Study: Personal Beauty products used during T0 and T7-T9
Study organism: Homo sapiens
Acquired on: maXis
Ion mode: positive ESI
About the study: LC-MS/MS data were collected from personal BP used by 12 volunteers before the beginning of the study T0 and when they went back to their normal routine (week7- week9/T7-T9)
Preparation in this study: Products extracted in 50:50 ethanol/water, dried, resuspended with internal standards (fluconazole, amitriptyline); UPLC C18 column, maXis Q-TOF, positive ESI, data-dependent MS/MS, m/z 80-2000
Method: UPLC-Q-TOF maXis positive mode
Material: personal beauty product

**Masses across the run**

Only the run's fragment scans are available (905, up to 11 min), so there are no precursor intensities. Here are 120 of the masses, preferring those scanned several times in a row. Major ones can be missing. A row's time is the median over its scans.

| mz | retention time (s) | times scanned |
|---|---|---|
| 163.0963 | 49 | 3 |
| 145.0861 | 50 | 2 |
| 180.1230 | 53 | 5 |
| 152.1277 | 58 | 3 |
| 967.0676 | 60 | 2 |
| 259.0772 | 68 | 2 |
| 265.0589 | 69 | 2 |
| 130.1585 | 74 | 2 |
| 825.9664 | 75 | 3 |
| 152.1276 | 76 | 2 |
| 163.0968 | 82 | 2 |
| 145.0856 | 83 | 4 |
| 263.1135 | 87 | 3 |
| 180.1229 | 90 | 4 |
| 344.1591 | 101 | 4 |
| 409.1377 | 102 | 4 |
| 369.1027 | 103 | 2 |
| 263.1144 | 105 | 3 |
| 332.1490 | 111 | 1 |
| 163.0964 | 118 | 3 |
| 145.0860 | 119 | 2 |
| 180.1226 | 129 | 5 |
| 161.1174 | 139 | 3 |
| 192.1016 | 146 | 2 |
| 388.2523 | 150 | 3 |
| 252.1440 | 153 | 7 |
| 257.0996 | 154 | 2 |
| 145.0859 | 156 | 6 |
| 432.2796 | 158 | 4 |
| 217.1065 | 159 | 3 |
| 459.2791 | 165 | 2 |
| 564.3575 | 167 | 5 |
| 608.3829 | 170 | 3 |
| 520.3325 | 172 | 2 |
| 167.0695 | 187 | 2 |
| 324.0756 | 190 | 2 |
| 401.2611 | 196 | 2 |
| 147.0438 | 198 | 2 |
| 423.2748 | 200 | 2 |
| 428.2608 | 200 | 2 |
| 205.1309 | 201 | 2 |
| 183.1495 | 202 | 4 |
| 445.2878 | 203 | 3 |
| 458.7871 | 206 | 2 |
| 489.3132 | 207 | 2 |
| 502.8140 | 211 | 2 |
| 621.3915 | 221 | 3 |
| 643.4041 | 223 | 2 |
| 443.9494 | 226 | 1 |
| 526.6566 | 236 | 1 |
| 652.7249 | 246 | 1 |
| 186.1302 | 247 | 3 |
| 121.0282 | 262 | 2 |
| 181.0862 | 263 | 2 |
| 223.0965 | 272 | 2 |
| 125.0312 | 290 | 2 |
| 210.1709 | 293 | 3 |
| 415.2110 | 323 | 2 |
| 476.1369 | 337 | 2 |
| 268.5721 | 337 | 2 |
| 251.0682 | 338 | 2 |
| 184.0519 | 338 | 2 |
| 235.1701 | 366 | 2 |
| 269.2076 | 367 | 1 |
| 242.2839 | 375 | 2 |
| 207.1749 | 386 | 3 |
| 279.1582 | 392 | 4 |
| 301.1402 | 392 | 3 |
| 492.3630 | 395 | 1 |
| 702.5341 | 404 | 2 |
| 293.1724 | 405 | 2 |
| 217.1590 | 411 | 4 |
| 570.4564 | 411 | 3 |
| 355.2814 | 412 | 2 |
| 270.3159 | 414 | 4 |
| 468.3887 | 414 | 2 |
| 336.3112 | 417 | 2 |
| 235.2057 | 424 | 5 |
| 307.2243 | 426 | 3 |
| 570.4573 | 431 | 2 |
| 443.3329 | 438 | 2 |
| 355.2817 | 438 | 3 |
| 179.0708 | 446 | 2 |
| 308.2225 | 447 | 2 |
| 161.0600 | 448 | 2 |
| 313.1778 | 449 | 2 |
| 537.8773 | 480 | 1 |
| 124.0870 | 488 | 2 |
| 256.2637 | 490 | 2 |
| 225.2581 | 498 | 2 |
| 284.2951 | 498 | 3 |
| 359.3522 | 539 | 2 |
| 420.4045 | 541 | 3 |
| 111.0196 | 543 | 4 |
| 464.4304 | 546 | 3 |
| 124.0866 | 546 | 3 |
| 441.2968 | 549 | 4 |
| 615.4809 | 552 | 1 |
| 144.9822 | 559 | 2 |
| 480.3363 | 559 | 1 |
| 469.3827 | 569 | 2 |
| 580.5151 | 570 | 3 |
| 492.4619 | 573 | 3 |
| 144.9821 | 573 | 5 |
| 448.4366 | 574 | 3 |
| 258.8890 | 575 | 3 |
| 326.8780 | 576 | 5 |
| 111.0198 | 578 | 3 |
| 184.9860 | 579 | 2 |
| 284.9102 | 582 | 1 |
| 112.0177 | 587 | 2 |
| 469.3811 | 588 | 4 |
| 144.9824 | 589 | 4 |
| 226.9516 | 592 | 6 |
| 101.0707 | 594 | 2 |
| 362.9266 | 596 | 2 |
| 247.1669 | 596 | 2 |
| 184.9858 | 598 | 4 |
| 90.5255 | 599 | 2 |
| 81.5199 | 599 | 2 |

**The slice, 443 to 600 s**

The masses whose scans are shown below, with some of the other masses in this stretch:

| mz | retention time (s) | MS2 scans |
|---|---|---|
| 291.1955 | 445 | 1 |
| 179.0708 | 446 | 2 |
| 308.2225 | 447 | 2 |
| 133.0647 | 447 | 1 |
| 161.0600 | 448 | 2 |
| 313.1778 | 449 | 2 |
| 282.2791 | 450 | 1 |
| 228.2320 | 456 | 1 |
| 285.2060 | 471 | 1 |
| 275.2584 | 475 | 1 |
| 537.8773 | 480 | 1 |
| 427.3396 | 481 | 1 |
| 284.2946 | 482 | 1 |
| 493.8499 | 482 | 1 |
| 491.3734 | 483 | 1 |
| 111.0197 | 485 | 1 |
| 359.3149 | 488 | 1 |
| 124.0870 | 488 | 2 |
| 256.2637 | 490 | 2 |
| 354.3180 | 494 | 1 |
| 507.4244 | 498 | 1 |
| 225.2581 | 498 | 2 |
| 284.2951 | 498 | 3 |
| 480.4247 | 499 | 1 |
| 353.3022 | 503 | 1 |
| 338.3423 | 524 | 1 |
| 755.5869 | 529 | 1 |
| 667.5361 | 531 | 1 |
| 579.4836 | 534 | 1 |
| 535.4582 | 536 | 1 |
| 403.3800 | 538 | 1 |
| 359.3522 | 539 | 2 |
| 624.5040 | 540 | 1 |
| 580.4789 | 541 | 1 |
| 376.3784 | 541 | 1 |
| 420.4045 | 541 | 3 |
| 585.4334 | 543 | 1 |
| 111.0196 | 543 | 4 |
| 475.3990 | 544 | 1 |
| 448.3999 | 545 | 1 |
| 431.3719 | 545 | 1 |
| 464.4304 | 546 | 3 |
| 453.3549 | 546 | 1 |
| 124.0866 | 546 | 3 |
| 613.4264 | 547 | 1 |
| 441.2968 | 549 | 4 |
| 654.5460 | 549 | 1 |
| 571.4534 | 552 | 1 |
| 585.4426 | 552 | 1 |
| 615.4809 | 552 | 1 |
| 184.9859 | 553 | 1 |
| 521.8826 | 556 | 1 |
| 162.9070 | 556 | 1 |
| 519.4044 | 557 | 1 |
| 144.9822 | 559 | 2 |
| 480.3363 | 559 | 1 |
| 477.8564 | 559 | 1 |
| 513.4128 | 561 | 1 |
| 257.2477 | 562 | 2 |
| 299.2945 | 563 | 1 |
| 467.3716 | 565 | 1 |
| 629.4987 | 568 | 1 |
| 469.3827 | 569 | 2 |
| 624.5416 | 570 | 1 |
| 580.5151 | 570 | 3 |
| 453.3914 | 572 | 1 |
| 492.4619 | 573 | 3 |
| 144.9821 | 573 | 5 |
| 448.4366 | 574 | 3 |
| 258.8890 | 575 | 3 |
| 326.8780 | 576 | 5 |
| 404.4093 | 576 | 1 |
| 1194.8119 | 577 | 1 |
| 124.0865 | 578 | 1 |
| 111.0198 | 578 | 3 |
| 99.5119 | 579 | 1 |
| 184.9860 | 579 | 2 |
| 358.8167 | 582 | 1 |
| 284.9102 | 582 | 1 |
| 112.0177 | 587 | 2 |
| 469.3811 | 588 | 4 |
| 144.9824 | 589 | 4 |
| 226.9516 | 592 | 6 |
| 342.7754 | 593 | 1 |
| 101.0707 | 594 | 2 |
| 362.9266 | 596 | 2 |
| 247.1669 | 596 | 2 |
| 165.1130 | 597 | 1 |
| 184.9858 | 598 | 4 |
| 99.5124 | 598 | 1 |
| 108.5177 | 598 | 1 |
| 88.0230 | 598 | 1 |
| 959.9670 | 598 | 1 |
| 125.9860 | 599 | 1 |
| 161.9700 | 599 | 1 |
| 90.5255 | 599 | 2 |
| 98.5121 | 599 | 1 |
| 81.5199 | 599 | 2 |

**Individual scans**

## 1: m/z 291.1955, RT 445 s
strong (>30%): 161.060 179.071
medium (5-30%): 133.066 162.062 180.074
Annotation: Level 2: Octinoxate | C18H26O3 | [M+H]+ | CCCCC(CC)COC(=O)C=Cc1ccc(OC)cc1. (Phenylpropanoids and polyketides > Cinnamic acids and derivatives).
Peak formulas, by exact mass:
  179.071: C10H11O3+ (piece *OC(=O)C=Cc1ccc(OC)cc1)
  161.060: C10H9O2+ (piece *C(=O)C=Cc1ccc(OC)cc1)
  133.066: C9H9O+ (piece *C=Cc1ccc(OC)cc1)

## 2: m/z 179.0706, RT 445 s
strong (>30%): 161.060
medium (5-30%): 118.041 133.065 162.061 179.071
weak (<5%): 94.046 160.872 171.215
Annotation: Tentatively 4-Methoxycinnamic acid, COc1ccc(C=CC(=O)O)cc1 (C10H10O3, [M+H]+). Estimated probability 0.64. Likely class: Cinnamic acids and derivatives. A better scan would help confirm this.
Ranked candidates for C10H10O3 [M+H]+:
  4-Methoxycinnamic acid, COc1ccc(C=CC(=O)O)cc1: 0.64
  not listed: 0.36
Peak formulas, by exact mass:
  179.071: C10H11O3+ (precursor)
  161.060: C10H9O2+ (H2O lost)
  133.065: C9H9O+ (CH2O2 lost)

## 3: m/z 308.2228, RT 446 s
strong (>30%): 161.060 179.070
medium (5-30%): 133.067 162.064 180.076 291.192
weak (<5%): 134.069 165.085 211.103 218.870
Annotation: Appears at about the same time as scan 1, and together they fit one molecule, C18H26O3, as [M+H]+ there and [M+NH4]+ here. Tentatively Octinoxate, CCCCC(CC)COC(=O)C=Cc1ccc(OC)cc1 (C18H26O3, [M+NH4]+). Another ion of the same compound would help confirm this. Estimated probability 0.57.
Peak formulas, by exact mass:
  179.070: C10H11O3+
  161.060: C10H9O2+

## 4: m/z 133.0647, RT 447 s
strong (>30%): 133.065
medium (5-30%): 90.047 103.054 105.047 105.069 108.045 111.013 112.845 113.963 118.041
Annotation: Ion formula C9H9O+; adduct and structure open. May be an in-source fragment.

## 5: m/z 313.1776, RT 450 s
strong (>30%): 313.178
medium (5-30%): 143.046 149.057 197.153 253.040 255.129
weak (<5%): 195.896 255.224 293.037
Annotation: Elutes with scan 1, and together they fit one molecule, C18H26O3, as [M+H]+ there and [M+Na]+ here. That would make the ion C18H26NaO3+.

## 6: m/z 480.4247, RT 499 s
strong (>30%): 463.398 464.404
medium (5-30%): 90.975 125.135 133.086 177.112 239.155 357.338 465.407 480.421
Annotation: Ion formula probably C26H58NO6+. Another ion of the same compound would help confirm this. Estimated probability 0.74.
Peak formulas, by exact mass:
  480.421: C26H58NO6+ (precursor)
  463.398: C26H55O6+ (NH3 lost)

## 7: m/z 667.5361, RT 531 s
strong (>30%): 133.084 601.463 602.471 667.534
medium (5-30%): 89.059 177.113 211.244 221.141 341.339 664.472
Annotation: Ion formula probably C36H75O10+.

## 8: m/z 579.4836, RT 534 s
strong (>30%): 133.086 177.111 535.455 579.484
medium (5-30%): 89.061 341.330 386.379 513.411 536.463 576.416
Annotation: Ion formula probably C32H67O8+.

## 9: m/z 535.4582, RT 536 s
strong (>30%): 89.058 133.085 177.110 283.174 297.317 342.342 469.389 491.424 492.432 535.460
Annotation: Ion formula probably C30H63O7+.

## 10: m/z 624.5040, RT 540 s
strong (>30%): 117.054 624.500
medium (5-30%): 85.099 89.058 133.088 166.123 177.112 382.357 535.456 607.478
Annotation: Neutral losses: NH3 to 607.478. By mass alone: 117.054 C5H9O3+.

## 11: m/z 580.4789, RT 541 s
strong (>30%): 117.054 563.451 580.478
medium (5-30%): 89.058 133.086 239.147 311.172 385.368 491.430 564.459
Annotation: Ion formula probably C31H66NO8+. Estimated probability 0.57.
Peak formulas, by exact mass:
  580.478: C31H66NO8+ (precursor)
  563.451: C31H63O8+ (NH3 lost)
  491.430: C28H59O6+ (C3H7NO2 lost)
  385.368: C24H49O3+
  311.172: C13H27O8+
  239.147: C10H23O6+
  117.054: C5H9O3+

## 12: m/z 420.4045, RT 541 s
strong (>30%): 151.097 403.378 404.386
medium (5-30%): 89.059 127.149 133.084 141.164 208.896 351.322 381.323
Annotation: Ion formula probably C24H54NO4+. Estimated probability 0.69.
Ranked candidates for C24H50O4 [M+NH4]+:
  2-[2-(2-octadecoxyethoxy)ethoxy]ethanol, CCCCCCCCCCCCCCCCCCOCCOCCOCCO: 0.45
  not listed: 0.55
Peak formulas, by exact mass:
  403.378: C24H51O4+ (NH3 lost)
  151.097: C6H15O4+
  141.164: C10H21+
  127.149: C9H19+

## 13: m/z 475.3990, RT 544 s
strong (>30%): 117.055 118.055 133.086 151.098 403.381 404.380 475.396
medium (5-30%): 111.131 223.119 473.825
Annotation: Ranked ion formulas (unconfirmed): C27H55O6+, score 0.26.

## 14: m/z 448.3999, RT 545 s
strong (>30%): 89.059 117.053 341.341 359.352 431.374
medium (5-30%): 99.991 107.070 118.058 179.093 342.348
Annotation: Ion formula probably C25H54NO5+. Estimated probability 0.57.
Peak formulas, by exact mass:
  431.374: C25H51O5+ (NH3 lost)
  359.352: C22H47O3+ (C3H7NO2 lost)
  341.341: C22H45O2+
  179.093: C7H15O5+
  117.053: C5H9O3+
  107.070: C4H11O3+

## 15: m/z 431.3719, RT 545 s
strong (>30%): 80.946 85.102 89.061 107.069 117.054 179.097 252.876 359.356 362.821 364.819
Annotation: By mass alone: 117.054 C5H9O3+, 107.069 C4H11O3+, 85.102 C6H13+.

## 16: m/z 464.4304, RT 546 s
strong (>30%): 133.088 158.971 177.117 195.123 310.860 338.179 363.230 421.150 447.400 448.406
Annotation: Ion formula probably C26H58NO5+. Some main peaks are unassigned, so the spectrum may be mixed.

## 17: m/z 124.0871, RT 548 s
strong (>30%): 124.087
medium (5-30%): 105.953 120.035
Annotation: Ion formula probably C6H10N3+. A better scan would help confirm this.

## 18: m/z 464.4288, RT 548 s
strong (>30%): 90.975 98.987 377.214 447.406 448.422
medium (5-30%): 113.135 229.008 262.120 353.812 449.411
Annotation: Ion formula probably C26H58NO5+. A better scan would help confirm this. Some main peaks are unassigned, so the spectrum may be mixed.

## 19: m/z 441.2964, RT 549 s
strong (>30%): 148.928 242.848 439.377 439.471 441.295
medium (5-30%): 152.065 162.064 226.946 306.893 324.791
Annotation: Ion formula probably C26H42NaO4+. Another ion of the same compound would help confirm this. Some main peaks are unassigned, so the spectrum may be mixed.

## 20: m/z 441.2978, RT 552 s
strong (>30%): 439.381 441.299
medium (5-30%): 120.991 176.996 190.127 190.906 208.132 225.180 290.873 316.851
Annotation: Ion formula C26H42NaO4+; adduct and structure open. Another ion of the same compound would help confirm this. Some main peaks are unassigned, so the spectrum may be mixed.

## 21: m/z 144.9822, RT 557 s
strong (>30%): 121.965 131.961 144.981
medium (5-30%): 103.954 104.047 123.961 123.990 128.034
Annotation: Reads as inorganic or metal-containing ion. Estimated probability 0.80.

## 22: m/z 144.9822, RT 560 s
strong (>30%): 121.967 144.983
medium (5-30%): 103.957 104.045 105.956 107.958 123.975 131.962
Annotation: Reads as inorganic or metal-containing ion. Estimated probability 0.80.

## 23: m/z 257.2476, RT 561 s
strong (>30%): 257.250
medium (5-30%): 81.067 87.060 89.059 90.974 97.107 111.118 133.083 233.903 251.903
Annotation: By mass alone: 89.059 C4H9O2+. Often a marker: 89.059 (polyethylene glycol unit); isomers are possible.

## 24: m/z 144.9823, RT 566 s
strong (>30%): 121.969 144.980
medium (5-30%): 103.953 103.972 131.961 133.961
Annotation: Reads as inorganic or metal-containing ion. A better scan would help confirm this. Estimated probability 0.72.

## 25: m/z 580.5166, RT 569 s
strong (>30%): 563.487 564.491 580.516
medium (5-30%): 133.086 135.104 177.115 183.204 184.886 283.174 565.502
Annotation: Neutral losses: NH3 to 563.487.

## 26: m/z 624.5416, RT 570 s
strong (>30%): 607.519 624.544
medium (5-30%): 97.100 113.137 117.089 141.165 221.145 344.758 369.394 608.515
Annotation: By mass alone: 141.165 C10H21+.

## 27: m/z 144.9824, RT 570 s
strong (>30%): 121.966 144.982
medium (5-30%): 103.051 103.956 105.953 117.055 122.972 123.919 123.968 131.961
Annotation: Reads as inorganic or metal-containing ion. Estimated probability 0.80.

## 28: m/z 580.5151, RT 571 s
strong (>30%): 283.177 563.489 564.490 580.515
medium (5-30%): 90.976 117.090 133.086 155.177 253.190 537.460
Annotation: Neutral losses: NH3 to 563.489.

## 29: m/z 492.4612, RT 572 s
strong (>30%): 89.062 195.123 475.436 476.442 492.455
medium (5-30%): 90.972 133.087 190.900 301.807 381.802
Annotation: Neutral losses: NH3 to 475.436.

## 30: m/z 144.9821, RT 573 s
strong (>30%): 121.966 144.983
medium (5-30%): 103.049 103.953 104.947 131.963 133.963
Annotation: Reads as inorganic or metal-containing ion. Estimated probability 0.80.

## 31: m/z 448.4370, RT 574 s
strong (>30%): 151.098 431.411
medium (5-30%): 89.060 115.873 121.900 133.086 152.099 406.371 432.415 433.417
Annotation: Ion formula probably C26H58NO4+. Estimated probability 0.65.
Ranked candidates for C26H54O4 [M+NH4]+:
  2-[2-(2-icosoxyethoxy)ethoxy]ethanol, CCCCCCCCCCCCCCCCCCCCOCCOCCOCCO: 0.20
  not listed: 0.80
Peak formulas, by exact mass:
  431.411: C26H55O4+ (NH3 lost)
  151.098: C6H15O4+

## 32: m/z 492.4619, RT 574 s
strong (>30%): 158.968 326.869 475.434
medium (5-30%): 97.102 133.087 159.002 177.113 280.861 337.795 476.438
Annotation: Neutral losses: NH3 to 475.434. By mass alone: 97.102 C7H13+.

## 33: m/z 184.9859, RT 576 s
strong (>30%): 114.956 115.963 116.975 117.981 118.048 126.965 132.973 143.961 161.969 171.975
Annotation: Reads as inorganic or metal-containing ion. A better scan would help confirm this. Estimated probability 0.78.

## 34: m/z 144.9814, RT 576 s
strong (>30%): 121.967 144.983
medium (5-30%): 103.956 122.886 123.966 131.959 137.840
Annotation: Reads as inorganic or metal-containing ion. Estimated probability 0.80.

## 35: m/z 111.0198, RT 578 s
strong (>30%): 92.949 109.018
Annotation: Ion formula probably C2H8O3P+. A better scan would help confirm this.

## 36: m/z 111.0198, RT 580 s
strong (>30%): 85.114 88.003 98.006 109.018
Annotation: Ion formula probably C2H8O3P+. A better scan would help confirm this. Some main peaks are unassigned, so the spectrum may be mixed.

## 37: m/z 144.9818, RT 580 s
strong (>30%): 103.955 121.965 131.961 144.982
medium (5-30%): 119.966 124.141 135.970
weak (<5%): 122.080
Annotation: Reads as inorganic or metal-containing ion. Estimated probability 0.80.

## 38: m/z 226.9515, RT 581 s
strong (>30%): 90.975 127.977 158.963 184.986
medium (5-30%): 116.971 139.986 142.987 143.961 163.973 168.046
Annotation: Reads as salt cluster ion. A better scan would help confirm this. Estimated probability 0.78.

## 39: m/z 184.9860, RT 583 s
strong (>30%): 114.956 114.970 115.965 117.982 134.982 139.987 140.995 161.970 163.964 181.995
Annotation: Reads as inorganic or metal-containing ion. A better scan would help confirm this. Estimated probability 0.78.

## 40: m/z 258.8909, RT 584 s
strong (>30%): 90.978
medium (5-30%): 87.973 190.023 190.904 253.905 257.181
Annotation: Reads as inorganic or metal-containing ion. Estimated probability 0.80.

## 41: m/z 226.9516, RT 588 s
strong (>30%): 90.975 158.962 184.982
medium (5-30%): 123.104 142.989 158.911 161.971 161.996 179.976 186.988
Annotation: Reads as salt cluster ion. A better scan would help confirm this. Estimated probability 0.78.

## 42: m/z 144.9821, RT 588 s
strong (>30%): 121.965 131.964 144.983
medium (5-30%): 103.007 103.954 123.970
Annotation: Reads as inorganic or metal-containing ion. Estimated probability 0.80.

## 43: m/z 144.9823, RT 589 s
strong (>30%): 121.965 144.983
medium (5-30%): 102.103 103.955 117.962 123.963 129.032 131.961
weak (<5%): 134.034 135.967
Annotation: Reads as inorganic or metal-containing ion. Estimated probability 0.80.

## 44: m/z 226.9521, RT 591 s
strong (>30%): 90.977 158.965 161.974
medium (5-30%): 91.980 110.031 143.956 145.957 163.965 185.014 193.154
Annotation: Reads as salt cluster ion. A better scan would help confirm this. Estimated probability 0.78.

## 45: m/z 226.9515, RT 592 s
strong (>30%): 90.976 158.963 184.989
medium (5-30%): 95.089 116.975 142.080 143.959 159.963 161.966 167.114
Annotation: Reads as salt cluster ion. A better scan would help confirm this. Estimated probability 0.78.

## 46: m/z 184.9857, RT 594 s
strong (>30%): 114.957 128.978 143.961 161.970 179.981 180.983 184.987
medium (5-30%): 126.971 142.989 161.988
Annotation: Reads as inorganic or metal-containing ion. A better scan would help confirm this. Estimated probability 0.78.

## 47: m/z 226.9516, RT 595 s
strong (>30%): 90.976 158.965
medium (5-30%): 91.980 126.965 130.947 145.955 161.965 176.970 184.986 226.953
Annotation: Reads as salt cluster ion. Estimated probability 0.80.

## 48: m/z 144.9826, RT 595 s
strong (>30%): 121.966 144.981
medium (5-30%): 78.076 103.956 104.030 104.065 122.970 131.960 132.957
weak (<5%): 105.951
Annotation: Reads as inorganic or metal-containing ion. Estimated probability 0.80.

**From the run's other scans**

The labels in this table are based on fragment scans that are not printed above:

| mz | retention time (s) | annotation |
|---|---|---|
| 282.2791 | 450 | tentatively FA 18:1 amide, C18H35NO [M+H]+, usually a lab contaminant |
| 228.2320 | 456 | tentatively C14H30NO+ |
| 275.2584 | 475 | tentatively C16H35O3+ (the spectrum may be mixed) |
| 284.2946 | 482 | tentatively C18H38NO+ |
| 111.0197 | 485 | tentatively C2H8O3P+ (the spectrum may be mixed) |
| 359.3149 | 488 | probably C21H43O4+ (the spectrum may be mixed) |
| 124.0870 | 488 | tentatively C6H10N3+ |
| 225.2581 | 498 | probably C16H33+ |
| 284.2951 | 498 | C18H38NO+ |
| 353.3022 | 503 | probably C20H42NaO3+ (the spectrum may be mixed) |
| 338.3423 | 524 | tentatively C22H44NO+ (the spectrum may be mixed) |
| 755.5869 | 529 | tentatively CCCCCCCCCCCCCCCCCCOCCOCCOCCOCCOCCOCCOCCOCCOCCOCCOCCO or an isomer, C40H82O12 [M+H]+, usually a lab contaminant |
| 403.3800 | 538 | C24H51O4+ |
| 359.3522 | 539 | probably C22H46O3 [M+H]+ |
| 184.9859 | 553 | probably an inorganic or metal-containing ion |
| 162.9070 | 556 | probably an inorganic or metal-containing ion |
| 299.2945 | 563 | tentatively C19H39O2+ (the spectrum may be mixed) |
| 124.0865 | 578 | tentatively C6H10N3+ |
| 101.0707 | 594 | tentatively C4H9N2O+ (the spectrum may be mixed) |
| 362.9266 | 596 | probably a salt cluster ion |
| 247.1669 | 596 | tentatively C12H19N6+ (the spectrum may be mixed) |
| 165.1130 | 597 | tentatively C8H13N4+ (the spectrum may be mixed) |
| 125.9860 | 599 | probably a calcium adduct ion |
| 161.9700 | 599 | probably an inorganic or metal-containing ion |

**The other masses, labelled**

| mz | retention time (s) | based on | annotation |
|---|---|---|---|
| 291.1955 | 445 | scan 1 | putatively Octinoxate, C18H26O3 [M+H]+, usually a lab contaminant |
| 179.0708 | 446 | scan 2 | tentatively 4-Methoxycinnamic acid, C10H10O3 [M+H]+ |
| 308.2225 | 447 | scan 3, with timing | probably [M+NH4]+ of the molecule that gives 291.1955 (putatively Octinoxate), usually a lab contaminant |
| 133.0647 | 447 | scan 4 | probably C9H9O+ |
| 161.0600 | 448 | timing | probably [M+H-H2O]+ of the molecule that gives 179.0708 (tentatively 4-Methoxycinnamic acid) |
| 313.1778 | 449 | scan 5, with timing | probably [M+Na]+ of the molecule that gives 291.1955 (putatively Octinoxate), usually a lab contaminant |
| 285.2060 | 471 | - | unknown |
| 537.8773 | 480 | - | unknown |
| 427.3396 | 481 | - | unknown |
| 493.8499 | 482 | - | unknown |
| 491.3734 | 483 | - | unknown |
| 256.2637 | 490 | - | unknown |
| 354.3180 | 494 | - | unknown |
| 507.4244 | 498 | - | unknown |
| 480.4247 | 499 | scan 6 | tentatively C26H58NO6+ |
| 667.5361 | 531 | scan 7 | tentatively C36H75O10+ |
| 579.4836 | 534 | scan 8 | tentatively C32H67O8+ |
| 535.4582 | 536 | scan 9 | tentatively C30H63O7+ |
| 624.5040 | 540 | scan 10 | unknown |
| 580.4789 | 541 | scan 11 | tentatively C31H66NO8+ |
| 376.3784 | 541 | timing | probably [M+NH4]+ of the molecule that gives 359.3522 (C22H46O3) |
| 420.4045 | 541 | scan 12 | tentatively C24H54NO4+ |
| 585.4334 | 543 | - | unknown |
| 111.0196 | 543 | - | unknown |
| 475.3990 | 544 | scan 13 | unknown |
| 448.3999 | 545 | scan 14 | tentatively C25H54NO5+ |
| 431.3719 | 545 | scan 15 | unknown |
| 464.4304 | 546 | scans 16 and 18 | tentatively C26H58NO5+ (the spectrum may be mixed) |
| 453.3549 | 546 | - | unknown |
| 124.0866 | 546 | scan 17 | tentatively C6H10N3+ |
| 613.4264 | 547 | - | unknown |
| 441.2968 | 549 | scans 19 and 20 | tentatively C26H42NaO4+ (the spectrum may be mixed) |
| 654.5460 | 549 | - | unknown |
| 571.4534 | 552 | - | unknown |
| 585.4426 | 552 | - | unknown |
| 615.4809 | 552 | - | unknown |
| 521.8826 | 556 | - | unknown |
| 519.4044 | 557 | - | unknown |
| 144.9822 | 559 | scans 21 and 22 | probably an inorganic or metal-containing ion |
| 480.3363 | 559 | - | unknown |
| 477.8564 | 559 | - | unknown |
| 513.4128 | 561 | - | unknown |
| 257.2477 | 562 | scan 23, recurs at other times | unknown (perhaps background, or a peak's tail) |
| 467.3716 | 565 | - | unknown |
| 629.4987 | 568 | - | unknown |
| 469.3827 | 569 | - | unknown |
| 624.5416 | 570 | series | likely an ethoxylated polymer, one of a series with steps of C2H4O |
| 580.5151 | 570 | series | likely an ethoxylated polymer, one of a series with steps of C2H4O |
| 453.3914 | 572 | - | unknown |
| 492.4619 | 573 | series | likely an ethoxylated polymer, one of a series with steps of C2H4O |
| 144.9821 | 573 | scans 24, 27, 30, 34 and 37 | probably an inorganic or metal-containing ion |
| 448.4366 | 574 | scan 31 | tentatively C26H58NO4+, in a PEG-type series, so probably a contaminant |
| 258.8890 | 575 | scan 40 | probably an inorganic or metal-containing ion |
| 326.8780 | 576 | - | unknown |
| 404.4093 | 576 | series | likely an ethoxylated polymer, one of a series with steps of C2H4O |
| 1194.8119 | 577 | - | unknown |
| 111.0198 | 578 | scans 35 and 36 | tentatively C2H8O3P+ |
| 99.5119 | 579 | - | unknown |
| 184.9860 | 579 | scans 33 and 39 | probably an inorganic or metal-containing ion |
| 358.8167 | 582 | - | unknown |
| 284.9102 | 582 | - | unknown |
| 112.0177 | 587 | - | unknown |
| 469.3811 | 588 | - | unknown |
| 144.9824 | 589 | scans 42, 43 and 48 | probably an inorganic or metal-containing ion |
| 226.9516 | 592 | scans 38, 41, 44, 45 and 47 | probably a salt cluster ion |
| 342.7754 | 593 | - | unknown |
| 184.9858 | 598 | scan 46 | probably an inorganic or metal-containing ion |
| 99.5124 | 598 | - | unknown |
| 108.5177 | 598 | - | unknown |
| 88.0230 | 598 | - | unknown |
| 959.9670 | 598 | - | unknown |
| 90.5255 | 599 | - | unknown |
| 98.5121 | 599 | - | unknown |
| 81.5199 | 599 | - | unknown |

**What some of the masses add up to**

- At 445 s, 3 masses probably come from one molecule, putatively Octinoxate (C18H26O3), usually a lab contaminant: 291.1955 [M+H]+, 313.1778 [M+Na]+ and 308.2225 [M+NH4]+.
- At 446 s, 2 masses probably come from one molecule, tentatively 4-Methoxycinnamic acid (C10H10O3): 179.0708 [M+H]+ and 161.0600 [M+H-H2O]+.
- At 539 s, 2 masses probably come from one molecule, C22H46O3: 359.3522 [M+H]+ and 376.3784 [M+NH4]+.